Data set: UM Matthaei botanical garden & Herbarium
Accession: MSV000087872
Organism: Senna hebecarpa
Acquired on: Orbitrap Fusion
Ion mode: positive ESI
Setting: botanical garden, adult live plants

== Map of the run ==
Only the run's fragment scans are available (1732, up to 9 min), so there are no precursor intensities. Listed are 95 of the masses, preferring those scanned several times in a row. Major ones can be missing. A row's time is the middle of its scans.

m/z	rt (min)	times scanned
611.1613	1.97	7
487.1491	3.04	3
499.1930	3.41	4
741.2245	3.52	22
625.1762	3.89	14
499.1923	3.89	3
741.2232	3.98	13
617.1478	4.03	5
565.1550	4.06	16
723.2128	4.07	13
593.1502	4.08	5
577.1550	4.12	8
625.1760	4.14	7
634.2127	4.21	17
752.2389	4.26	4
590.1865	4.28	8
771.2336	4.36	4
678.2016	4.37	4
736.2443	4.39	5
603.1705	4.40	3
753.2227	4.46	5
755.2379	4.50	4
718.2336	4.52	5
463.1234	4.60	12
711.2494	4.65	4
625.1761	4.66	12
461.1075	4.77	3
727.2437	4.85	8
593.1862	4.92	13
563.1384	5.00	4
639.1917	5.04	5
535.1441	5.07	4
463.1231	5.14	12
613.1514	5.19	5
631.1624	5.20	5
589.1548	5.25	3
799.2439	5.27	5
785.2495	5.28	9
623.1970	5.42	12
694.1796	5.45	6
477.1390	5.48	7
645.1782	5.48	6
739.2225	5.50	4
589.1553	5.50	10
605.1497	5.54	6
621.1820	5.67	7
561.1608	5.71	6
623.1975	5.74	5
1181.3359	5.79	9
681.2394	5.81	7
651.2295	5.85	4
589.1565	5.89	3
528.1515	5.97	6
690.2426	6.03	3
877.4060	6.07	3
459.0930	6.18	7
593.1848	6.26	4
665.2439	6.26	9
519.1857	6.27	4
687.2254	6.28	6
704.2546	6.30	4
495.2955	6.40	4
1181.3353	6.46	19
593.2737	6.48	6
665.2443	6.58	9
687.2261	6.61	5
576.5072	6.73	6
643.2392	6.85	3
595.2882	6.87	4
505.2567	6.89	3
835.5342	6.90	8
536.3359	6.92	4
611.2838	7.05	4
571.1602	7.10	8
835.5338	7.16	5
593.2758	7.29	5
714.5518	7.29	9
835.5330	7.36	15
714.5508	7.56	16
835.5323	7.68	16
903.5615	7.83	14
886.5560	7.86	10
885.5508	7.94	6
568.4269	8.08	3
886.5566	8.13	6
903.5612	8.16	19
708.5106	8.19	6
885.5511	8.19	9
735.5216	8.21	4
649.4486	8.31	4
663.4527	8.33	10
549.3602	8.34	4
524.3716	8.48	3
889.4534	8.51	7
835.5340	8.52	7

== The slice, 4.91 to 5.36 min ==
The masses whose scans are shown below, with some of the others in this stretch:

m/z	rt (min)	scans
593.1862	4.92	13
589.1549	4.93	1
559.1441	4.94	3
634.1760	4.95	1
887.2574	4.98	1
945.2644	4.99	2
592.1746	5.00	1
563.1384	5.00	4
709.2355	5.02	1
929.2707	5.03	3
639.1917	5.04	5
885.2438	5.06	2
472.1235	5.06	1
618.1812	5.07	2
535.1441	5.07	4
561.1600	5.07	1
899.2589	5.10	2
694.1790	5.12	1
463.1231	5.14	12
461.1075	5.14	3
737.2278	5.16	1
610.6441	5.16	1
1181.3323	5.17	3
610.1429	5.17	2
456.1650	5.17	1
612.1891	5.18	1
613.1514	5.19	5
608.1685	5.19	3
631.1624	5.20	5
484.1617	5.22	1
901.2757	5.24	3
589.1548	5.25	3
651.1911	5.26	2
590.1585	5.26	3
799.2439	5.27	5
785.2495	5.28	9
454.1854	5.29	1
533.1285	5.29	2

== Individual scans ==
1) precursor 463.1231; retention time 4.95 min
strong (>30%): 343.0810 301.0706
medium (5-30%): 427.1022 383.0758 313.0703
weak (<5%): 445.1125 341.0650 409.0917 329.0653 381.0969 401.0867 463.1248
Composition C22H23O11+; not identified further.
Annotated peaks:
  301.0706 = C16H13O6+
  313.0703 = C17H13O6+
  343.0810 = C18H15O7+
  383.0758 = C20H15O8+
  427.1022 = C22H19O9+ loss of 2 H2O
  445.1125 = C22H21O10+ loss of H2O
  463.1248 = precursor

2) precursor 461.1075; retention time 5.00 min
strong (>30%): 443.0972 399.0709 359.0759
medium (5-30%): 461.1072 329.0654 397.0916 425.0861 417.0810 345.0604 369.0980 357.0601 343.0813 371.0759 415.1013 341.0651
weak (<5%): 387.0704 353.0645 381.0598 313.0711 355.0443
Composition C22H21O11+; not identified further. May be an in-source fragment.
Annotated peaks:
  329.0654 = C17H13O7+
  341.0651 = C18H13O7+
  343.0813 = C18H15O7+
  345.0604 = C17H13O8+
  357.0601 = C18H13O8+
  359.0759 = C18H15O8+
  369.0980 = C20H17O7+ loss of C2H4O4
  371.0759 = C19H15O8+ loss of C3H6O3
  387.0704 = C19H15O9+ loss of C3H6O2
  397.0916 = C21H17O8+ loss of CH2O2 + H2O
  399.0709 = C20H15O9+ loss of C2H6O2
  415.1013 = C21H19O9+ loss of CH2O2
  417.0810 = C20H17O10+ loss of C2H4O
  425.0861 = C22H17O9+ loss of 2 H2O
  443.0972 = C22H19O10+ loss of H2O
  461.1072 = precursor

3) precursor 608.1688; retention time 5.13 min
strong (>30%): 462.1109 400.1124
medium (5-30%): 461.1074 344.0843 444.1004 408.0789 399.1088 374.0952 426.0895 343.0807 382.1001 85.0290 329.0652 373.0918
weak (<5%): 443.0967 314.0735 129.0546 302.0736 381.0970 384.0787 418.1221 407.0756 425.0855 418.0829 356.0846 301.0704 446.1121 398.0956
Composition C28H31O15+; not identified further. What was isolated is the M+1 isotope of that ion.

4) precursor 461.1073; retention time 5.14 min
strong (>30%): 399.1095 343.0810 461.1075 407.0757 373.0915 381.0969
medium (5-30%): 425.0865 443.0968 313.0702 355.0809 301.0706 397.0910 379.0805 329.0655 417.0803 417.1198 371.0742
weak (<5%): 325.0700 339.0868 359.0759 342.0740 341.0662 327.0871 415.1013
Composition C22H21O11+; not identified further. Class: Flavonoids. May be an in-source fragment.
Annotated peaks:
  301.0706 = C16H13O6+
  313.0702 = C17H13O6+
  325.0700 = C18H13O6+
  329.0655 = C17H13O7+
  343.0810 = C18H15O7+
  355.0809 = C19H15O7+
  373.0915 = C19H17O8+ loss of C3H4O3
  379.0805 = C21H15O7+
  381.0969 = C21H17O7+ loss of CH4O4
  397.0910 = C21H17O8+ loss of CH2O2 + H2O
  399.1095 = C21H19O8+ loss of CH2O3
  407.0757 = C22H15O8+ loss of 3 H2O
  417.0803 = C20H17O10+ loss of C2H4O
  417.1198 = C21H21O9+ loss of CO2
  425.0865 = C22H17O9+ loss of 2 H2O
  443.0968 = C22H19O10+ loss of H2O
  461.1075 = precursor

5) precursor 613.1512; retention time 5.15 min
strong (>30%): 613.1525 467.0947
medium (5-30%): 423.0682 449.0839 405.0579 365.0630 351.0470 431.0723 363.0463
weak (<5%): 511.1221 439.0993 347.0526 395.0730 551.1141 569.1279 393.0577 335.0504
Tentatively 3'-O-Methylmaysin, COc1cc(-c2cc(=O)c3c(O)c(C4OC(C)C(=O)C(O)C4OC4OC(C)C(O)C(O)C4O)c(O)cc3o2)ccc1O or a related isomer (C28H30O14, [M+Na]+).
Annotated peaks:
  351.0470 = C17H12NaO7+
  363.0463 = C18H12NaO7+
  365.0630 = C18H14NaO7+
  405.0579 = C20H14NaO8+
  423.0682 = C20H16NaO9+
  431.0723 = C22H16NaO8+
  449.0839 = C22H18NaO9+
  467.0947 = C22H20NaO10+
  613.1525 = precursor

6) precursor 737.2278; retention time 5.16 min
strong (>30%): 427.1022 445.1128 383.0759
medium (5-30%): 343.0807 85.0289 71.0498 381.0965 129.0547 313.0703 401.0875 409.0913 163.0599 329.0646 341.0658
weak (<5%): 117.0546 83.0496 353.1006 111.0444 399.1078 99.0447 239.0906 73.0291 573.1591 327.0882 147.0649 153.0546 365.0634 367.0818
Likely formula C34H40O18 ([M+H]+, ion C34H41O18+).
Annotated peaks:
  71.0498 = C4H7O+
  85.0289 = C4H5O2+
  117.0546 = C5H9O3+
  129.0547 = C6H9O3+
  163.0599 = C6H11O5+
  313.0703 = C17H13O6+
  329.0646 = C17H13O7+
  341.0658 = C18H13O7+
  343.0807 = C18H15O7+
  381.0965 = C21H17O7+
  383.0759 = C20H15O8+
  401.0875 = C20H17O9+
  409.0913 = C22H17O8+
  427.1022 = C22H19O9+
  445.1128 = C22H21O10+

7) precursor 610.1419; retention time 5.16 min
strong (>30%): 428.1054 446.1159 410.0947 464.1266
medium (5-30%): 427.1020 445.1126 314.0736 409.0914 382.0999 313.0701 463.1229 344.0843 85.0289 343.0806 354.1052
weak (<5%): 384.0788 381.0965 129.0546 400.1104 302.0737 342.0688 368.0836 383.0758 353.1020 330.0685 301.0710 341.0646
Ranked ion formulas (unconfirmed): C26H28NO16+, score 0.62. Under C26H28NO16+: fragment formulas: 463.1229 C22H23O11+, 445.1126 C22H21O10+, 428.1054 C14H22NO14+, 427.1020 C22H19O9+, 410.0947 C14H20NO13+, 409.0914 C22H17O8+, 384.0788 C12H18NO13+, 382.0999 C13H20NO12+, 381.0965 C21H17O7+, 354.1052 C12H20NO11+, 344.0843 C10H18NO12+, 343.0806 C18H15O7+, 314.0736 C9H16NO11+, 313.0701 C17H13O6+, 129.0546 C6H9O3+, 85.0289 C4H5O2+. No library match.

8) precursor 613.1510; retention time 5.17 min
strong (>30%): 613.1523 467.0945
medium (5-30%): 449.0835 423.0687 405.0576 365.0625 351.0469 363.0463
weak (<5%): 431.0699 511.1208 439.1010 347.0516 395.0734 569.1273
Tentatively 3'-O-Methylmaysin, COc1cc(-c2cc(=O)c3c(O)c(C4OC(C)C(=O)C(O)C4OC4OC(C)C(O)C(O)C4O)c(O)cc3o2)ccc1O or a related isomer (C28H30O14, [M+Na]+).
Annotated peaks:
  351.0469 = C17H12NaO7+
  363.0463 = C18H12NaO7+
  365.0625 = C18H14NaO7+
  405.0576 = C20H14NaO8+
  423.0687 = C20H16NaO9+
  449.0835 = C22H18NaO9+
  467.0945 = C22H20NaO10+
  613.1523 = precursor

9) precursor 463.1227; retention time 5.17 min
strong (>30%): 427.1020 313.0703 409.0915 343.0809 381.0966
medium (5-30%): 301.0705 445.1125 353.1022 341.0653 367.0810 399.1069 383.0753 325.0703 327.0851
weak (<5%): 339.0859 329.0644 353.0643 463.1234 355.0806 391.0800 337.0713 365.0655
Composition C22H23O11+; not identified further.
Annotated peaks:
  301.0705 = C16H13O6+
  313.0703 = C17H13O6+
  325.0703 = C18H13O6+
  327.0851 = C18H15O6+
  329.0644 = C17H13O7+
  339.0859 = C19H15O6+
  341.0653 = C18H13O7+
  343.0809 = C18H15O7+
  353.0643 = C19H13O7+
  353.1022 = C20H17O6+
  367.0810 = C20H15O7+
  381.0966 = C21H17O7+
  383.0753 = C20H15O8+
  399.1069 = C21H19O8+ loss of CH2O2 + H2O
  409.0915 = C22H17O8+ loss of 3 H2O
  427.1020 = C22H19O9+ loss of 2 H2O
  445.1125 = C22H21O10+ loss of H2O
  463.1234 = precursor

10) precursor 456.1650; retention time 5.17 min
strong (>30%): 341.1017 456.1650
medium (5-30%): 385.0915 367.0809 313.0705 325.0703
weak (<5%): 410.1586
Tentative composition C24H26NO8+.
Annotated peaks:
  313.0705 = C17H13O6+
  325.0703 = C18H13O6+
  341.1017 = C19H17O6+
  367.0809 = C20H15O7+ loss of C4H11NO
  385.0915 = C20H17O8+ loss of C4H9N
  456.1650 = precursor

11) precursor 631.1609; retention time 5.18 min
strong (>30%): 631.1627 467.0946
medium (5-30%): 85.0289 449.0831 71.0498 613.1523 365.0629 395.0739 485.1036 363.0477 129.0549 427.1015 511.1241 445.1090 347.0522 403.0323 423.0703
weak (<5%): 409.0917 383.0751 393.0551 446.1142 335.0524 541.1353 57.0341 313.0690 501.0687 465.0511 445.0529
Tentatively COc1cc(-c2cc(=O)c3c(O)c(C4OC(CO)C(O)C(O)C4OC4OC(C)C(O)C(O)C4O)c(O)cc3o2)ccc1O or a related isomer (C28H32O15, [M+Na]+).
Annotated peaks:
  71.0498 = C4H7O+
  85.0289 = C4H5O2+
  129.0549 = C6H9O3+
  347.0522 = C18H12NaO6+
  363.0477 = C18H12NaO7+
  365.0629 = C18H14NaO7+
  395.0739 = C19H16NaO8+
  423.0703 = C20H16NaO9+
  445.1090 = C20H22NaO10+
  449.0831 = C22H18NaO9+
  467.0946 = C22H20NaO10+
  485.1036 = C22H22NaO11+
  613.1523 = C28H30NaO14+ loss of H2O
  631.1627 = precursor

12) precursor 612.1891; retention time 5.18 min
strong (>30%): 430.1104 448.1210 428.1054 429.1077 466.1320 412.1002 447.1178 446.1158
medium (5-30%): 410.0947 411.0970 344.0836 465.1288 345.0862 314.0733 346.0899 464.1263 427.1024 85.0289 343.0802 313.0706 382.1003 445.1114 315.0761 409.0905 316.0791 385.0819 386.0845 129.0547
Neutral losses: C6H10O4 to 466.1320. Small ions: 85.0289 C4H5O2+. Formula: undetermined. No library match.

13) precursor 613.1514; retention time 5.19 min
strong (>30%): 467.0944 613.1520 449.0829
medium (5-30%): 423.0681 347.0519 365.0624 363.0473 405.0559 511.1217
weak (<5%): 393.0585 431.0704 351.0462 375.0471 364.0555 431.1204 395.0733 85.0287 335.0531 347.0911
Tentatively 3'-O-Methylmaysin, COc1cc(-c2cc(=O)c3c(O)c(C4OC(C)C(=O)C(O)C4OC4OC(C)C(O)C(O)C4O)c(O)cc3o2)ccc1O or a related isomer (C28H30O14, [M+Na]+).
Annotated peaks:
  347.0519 = C18H12NaO6+
  363.0473 = C18H12NaO7+
  365.0624 = C18H14NaO7+
  393.0585 = C19H14NaO8+
  423.0681 = C20H16NaO9+
  449.0829 = C22H18NaO9+
  467.0944 = C22H20NaO10+
  613.1520 = precursor

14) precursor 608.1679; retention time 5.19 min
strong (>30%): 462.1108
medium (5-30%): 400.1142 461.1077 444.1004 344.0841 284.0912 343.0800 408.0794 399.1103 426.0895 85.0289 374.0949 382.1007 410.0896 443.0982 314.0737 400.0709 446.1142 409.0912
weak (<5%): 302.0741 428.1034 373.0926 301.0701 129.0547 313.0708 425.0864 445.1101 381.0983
Composition C28H31O15+; not identified further. What was isolated is the M+1 isotope of that ion.

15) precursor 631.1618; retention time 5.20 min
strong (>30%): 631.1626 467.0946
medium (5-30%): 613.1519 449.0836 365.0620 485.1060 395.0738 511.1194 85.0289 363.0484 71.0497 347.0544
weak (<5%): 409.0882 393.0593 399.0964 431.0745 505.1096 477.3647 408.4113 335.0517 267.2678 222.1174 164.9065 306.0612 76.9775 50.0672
Tentatively COc1cc(-c2cc(=O)c3c(O)c(C4OC(CO)C(O)C(O)C4OC4OC(C)C(O)C(O)C4O)c(O)cc3o2)ccc1O or a related isomer (C28H32O15, [M+Na]+).
Annotated peaks:
  71.0497 = C4H7O+
  85.0289 = C4H5O2+
  363.0484 = C18H12NaO7+
  365.0620 = C18H14NaO7+
  393.0593 = C19H14NaO8+
  395.0738 = C19H16NaO8+
  409.0882 = C20H18NaO8+
  449.0836 = C22H18NaO9+
  467.0946 = C22H20NaO10+
  485.1060 = C22H22NaO11+
  511.1194 = C24H24NaO11+
  613.1519 = C28H30NaO14+ loss of H2O
  631.1626 = precursor

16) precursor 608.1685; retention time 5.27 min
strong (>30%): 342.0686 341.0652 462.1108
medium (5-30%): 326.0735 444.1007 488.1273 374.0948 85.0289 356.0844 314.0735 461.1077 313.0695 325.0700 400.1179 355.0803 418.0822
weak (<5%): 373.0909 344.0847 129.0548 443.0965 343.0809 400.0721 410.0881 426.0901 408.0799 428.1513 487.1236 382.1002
Composition C28H31O15+; not identified further. What was isolated is the M+1 isotope of that ion.

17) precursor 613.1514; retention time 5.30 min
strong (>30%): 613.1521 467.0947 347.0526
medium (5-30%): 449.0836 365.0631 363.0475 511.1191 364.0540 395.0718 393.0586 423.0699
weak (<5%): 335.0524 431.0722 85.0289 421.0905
Tentatively 3'-O-Methylmaysin, COc1cc(-c2cc(=O)c3c(O)c(C4OC(C)C(=O)C(O)C4OC4OC(C)C(O)C(O)C4O)c(O)cc3o2)ccc1O or a related isomer (C28H30O14, [M+Na]+).
Annotated peaks:
  335.0524 = C17H12NaO6+
  347.0526 = C18H12NaO6+
  363.0475 = C18H12NaO7+
  365.0631 = C18H14NaO7+
  393.0586 = C19H14NaO8+
  449.0836 = C22H18NaO9+
  467.0947 = C22H20NaO10+
  511.1191 = C24H24NaO11+
  613.1521 = precursor

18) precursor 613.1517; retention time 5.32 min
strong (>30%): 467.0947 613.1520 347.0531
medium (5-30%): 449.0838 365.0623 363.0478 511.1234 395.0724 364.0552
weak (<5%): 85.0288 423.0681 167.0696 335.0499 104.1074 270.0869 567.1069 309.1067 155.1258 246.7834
Tentatively 3'-O-Methylmaysin, COc1cc(-c2cc(=O)c3c(O)c(C4OC(C)C(=O)C(O)C4OC4OC(C)C(O)C(O)C4O)c(O)cc3o2)ccc1O or a related isomer (C28H30O14, [M+Na]+).
Annotated peaks:
  85.0288 = C4H5O2+
  347.0531 = C18H12NaO6+
  363.0478 = C18H12NaO7+
  365.0623 = C18H14NaO7+
  395.0724 = C19H16NaO8+
  423.0681 = C20H16NaO9+
  449.0838 = C22H18NaO9+
  467.0947 = C22H20NaO10+
  613.1520 = precursor

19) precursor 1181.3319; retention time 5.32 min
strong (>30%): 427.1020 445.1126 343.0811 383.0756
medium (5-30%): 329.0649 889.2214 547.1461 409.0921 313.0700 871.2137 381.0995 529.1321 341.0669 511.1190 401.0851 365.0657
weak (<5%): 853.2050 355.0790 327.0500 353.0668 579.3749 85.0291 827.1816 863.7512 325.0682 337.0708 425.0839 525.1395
Composition C56H61O28+; not identified further.
Candidates for C28H30O14 [2M+H]+, with the chance of each:
  10% COc1cc(-c2cc(=O)c3c(O)c(C4OC(C)C(O)C(=O)C4OC4OC(C)C(O)C(O)C4O)c(O)cc3o2)ccc1O (in silico)
  90% something else
Annotated peaks:
  313.0700 = C17H13O6+
  327.0500 = C17H11O7+
  329.0649 = C17H13O7+
  341.0669 = C18H13O7+
  343.0811 = C18H15O7+
  365.0657 = C20H13O7+
  383.0756 = C20H15O8+
  401.0851 = C20H17O9+
  409.0921 = C22H17O8+
  427.1020 = C22H19O9+
  445.1126 = C22H21O10+
  511.1190 = C33H19O6+
  853.2050 = C37H41O23+
  871.2137 = C37H43O24+

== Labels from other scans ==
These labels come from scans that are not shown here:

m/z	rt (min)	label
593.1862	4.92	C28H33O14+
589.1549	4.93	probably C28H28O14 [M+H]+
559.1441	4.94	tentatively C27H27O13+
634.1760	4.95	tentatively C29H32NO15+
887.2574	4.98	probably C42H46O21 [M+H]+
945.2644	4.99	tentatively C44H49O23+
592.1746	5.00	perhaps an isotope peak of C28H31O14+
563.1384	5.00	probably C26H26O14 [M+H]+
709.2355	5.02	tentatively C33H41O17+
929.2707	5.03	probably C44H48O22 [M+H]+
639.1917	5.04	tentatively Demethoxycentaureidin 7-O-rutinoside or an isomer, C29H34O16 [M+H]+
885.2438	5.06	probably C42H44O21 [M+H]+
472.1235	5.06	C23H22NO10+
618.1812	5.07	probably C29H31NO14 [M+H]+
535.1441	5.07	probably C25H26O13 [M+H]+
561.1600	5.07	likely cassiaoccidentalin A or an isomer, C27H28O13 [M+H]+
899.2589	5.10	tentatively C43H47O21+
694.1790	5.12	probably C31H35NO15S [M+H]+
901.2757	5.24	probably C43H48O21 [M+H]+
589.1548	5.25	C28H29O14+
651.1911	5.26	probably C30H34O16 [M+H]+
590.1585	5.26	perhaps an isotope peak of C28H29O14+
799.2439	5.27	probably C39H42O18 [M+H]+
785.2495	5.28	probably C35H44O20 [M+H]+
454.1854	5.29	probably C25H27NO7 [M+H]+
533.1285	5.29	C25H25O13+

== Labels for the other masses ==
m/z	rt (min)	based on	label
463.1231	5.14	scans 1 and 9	C22H23O11+
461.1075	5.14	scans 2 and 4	C22H21O11+
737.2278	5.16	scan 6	probably C34H40O18 [M+H]+
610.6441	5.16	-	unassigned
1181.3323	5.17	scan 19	C56H61O28+
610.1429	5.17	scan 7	unassigned
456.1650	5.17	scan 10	tentatively C24H26NO8+
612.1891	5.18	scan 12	unassigned
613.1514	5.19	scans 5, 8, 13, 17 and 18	tentatively 3'-O-Methylmaysin or an isomer, C28H30O14 [M+Na]+
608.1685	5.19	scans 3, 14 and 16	perhaps an isotope peak of C28H31O15+
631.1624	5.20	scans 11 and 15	tentatively COc1cc(-c2cc(=O)c3c(O)c(C4OC(CO)C(O)C(O)C4OC4OC(C)C(O)C(O)C4O)c(O)cc3o2)ccc1O or an isomer, C28H32O15 [M+Na]+
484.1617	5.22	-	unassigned